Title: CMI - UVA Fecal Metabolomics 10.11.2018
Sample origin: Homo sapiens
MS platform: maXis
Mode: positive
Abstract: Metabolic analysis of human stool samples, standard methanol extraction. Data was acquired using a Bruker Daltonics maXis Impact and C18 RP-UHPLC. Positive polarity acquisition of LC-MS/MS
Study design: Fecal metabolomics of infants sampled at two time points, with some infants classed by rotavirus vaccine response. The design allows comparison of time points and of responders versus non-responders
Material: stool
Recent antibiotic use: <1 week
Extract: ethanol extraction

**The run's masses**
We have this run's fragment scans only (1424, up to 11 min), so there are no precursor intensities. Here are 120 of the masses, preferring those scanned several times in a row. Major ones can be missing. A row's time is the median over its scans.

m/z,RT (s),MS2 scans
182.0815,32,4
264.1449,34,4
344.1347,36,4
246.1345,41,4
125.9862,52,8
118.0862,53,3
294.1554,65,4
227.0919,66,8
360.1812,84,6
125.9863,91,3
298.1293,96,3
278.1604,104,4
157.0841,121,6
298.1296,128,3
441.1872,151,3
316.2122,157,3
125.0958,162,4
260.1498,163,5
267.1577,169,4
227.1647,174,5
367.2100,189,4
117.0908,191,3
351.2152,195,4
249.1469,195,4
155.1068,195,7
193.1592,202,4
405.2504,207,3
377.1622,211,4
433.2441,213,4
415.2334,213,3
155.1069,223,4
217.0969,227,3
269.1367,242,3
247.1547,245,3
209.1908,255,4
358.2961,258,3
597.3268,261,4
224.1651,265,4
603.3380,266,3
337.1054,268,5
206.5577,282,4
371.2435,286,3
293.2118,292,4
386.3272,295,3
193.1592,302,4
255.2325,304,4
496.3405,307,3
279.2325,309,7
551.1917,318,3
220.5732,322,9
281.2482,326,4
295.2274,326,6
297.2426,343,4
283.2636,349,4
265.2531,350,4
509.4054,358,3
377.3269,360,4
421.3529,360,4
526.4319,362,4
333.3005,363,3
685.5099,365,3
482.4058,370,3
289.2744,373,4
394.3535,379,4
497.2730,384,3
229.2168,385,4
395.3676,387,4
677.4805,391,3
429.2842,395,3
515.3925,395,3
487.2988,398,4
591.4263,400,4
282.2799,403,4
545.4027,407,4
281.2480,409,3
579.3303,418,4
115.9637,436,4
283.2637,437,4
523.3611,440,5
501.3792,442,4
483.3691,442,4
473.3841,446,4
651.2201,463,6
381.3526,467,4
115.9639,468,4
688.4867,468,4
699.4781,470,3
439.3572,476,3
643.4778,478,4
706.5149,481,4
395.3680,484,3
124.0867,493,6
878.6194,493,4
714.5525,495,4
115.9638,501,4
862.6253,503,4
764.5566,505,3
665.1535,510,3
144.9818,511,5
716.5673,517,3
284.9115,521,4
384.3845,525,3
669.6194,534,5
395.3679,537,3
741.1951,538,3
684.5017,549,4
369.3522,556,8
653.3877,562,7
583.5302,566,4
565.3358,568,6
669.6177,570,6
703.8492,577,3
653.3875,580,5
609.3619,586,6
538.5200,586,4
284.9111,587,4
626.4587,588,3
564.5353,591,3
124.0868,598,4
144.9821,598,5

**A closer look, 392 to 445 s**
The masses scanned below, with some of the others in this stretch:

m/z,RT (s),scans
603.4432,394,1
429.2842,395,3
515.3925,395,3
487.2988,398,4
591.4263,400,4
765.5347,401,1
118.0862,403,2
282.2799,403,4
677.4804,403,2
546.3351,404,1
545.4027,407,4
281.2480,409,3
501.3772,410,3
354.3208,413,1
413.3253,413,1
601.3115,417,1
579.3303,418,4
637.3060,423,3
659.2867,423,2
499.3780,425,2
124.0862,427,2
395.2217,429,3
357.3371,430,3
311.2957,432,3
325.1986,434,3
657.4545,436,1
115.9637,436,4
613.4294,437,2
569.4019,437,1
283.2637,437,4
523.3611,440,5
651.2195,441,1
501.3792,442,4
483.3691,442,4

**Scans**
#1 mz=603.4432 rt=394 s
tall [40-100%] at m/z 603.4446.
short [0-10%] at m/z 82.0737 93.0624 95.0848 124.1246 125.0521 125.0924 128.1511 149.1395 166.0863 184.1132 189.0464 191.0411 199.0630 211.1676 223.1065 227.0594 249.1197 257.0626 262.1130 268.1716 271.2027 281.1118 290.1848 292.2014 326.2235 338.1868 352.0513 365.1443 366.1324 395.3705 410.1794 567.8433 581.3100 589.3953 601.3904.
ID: By mass alone: 166.0863 C9H12NO2+, 149.1395 C5H17N4O+.

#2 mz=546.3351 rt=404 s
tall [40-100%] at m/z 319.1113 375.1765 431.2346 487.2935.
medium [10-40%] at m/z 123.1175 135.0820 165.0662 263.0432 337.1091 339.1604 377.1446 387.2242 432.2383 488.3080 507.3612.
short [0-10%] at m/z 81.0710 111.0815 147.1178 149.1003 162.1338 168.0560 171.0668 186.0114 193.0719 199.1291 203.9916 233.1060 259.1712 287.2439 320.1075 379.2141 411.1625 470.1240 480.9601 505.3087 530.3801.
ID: By mass alone: 171.0668 C9H7N4+, 168.0560 C10H6N3+.

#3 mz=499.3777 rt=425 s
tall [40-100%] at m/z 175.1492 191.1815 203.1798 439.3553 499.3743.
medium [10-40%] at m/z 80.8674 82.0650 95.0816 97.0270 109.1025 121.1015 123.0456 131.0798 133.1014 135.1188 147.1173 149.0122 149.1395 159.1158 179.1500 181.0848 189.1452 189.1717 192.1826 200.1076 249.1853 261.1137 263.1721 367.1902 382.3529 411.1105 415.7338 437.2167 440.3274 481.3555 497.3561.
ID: Neutral losses: C2H4O2 to 439.3553. By mass alone: 149.1395 C5H17N4O+, 147.1173 C11H15+, 133.1014 C10H13+, 121.1015 C9H13+, 82.0650 C5H8N+.

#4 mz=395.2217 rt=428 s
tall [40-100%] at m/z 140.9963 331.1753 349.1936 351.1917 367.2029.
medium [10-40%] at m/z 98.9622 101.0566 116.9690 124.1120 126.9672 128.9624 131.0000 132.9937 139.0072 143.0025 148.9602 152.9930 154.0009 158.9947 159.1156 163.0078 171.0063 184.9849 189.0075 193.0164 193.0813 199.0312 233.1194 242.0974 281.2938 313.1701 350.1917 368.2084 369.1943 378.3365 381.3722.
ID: By mass alone: 124.1120 C8H14N+.

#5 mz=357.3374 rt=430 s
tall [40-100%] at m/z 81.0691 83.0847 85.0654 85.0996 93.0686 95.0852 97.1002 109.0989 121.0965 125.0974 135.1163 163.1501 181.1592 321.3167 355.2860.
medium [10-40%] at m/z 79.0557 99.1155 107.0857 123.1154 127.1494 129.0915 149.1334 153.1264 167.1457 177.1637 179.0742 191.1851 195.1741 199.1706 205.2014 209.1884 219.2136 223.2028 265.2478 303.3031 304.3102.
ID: The ion is C22H45O3+. A better scan would help confirm this.

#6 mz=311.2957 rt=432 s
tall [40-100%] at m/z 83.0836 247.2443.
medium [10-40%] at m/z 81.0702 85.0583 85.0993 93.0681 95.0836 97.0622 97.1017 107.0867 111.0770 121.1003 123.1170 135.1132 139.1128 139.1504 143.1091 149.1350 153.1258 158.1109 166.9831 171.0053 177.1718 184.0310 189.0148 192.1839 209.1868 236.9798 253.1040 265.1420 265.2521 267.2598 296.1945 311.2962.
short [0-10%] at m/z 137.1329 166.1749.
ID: Best ion formula, uncertain: C20H39O2+. Much of the strong signal is not assigned to this ion.

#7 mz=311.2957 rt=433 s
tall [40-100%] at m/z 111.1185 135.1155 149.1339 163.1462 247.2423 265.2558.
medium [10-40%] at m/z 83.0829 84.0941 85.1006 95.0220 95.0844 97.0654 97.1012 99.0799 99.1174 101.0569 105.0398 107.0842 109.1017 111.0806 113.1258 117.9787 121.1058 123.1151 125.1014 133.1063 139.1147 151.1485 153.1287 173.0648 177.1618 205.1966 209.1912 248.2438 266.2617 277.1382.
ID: Likely the lipid FA 18:1 ethyl ester (C20H38O2, [M+H]+).

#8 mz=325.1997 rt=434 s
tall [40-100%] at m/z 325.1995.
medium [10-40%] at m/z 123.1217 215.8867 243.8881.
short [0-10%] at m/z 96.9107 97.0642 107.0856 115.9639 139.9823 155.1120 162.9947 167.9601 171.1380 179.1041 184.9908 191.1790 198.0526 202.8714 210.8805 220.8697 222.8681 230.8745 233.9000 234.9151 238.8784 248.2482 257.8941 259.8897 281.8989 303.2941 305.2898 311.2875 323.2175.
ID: By mass alone: 171.1380 C10H19O2+, 107.0856 C8H11+.

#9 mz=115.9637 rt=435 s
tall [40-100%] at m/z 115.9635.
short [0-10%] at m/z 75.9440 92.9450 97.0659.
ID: Likely inorganic or metal-containing ion. A better scan would help confirm this. Confidence 0.78.

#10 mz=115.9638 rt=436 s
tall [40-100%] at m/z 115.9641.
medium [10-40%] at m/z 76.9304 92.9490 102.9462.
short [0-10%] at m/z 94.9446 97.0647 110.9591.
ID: Likely inorganic or metal-containing ion. Confidence 0.80.

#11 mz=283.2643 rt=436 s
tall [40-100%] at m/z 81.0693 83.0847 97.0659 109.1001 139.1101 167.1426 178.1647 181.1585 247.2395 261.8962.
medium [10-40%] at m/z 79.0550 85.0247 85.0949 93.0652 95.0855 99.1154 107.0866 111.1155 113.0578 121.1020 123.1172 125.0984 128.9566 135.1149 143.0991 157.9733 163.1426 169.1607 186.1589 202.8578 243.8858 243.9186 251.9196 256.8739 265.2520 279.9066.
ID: Best ion formula, uncertain: C18H35O2+.

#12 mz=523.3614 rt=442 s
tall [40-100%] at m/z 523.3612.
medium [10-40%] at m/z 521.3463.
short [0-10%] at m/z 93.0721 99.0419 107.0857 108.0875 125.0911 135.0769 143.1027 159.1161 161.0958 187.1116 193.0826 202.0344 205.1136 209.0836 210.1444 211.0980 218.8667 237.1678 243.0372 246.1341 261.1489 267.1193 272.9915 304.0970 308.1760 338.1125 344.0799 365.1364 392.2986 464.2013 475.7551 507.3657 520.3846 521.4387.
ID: Best ion formula, uncertain: C28H52NaO7+. A better scan would help confirm this.

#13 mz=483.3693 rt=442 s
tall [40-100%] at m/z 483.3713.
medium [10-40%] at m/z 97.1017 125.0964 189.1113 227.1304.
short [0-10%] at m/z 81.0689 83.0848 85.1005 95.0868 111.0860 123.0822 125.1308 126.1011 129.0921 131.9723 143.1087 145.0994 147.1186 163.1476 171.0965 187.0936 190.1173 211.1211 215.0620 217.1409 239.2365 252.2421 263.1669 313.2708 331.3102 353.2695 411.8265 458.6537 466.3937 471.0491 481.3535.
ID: By mass alone: 163.1476 C12H19+, 125.0964 C8H13O+, 97.1017 C7H13+.

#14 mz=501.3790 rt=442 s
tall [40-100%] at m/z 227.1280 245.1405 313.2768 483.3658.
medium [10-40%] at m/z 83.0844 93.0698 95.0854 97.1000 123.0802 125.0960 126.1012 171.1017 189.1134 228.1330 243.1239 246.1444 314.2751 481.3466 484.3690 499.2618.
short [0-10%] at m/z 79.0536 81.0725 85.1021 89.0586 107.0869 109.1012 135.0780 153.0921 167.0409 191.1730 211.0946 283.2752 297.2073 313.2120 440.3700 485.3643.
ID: The ion is C28H53O7+. A better scan would help confirm this.

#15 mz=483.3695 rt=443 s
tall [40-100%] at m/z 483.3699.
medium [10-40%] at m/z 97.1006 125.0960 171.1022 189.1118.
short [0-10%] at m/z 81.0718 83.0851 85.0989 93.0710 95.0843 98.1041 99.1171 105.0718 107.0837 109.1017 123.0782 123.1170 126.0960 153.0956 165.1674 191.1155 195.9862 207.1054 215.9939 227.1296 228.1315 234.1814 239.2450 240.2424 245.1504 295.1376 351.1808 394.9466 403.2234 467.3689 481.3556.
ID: By mass alone: 125.0960 C8H13O+, 123.1170 C9H15+, 109.1017 C8H13+, 99.1171 C7H15+, 83.0851 C6H11+.

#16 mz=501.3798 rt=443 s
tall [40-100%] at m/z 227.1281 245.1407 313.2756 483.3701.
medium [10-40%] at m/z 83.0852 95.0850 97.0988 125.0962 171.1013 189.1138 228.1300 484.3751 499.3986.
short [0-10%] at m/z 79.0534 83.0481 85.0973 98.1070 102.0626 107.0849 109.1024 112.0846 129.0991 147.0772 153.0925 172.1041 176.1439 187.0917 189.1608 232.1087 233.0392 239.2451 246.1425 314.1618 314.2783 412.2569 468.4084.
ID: The ion is C28H53O7+. A better scan would help confirm this.

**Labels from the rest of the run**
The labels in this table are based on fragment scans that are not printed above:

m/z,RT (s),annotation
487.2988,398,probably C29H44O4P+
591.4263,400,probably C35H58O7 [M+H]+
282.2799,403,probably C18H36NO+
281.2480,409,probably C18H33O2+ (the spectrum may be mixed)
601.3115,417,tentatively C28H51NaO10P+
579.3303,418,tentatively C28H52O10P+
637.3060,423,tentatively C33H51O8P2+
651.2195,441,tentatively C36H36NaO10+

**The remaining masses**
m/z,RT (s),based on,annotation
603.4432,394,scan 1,unknown
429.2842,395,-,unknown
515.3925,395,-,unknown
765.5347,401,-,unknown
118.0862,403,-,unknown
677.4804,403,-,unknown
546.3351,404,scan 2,unknown
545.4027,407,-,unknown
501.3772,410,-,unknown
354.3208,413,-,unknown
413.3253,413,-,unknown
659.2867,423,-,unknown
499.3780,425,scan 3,unknown
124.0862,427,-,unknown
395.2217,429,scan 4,unknown
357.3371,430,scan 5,probably C22H45O3+
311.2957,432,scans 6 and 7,"likely FA 18:1 ethyl ester, C20H38O2 [M+H]+"
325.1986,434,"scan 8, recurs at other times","unknown (perhaps background, or a peak's tail)"
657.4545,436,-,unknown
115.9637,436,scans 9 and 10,probably an inorganic or metal-containing ion
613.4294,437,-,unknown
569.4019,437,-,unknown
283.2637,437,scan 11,tentatively C18H35O2+
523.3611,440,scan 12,tentatively C28H52NaO7+
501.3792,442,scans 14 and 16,probably C28H53O7+
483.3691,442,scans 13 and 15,unknown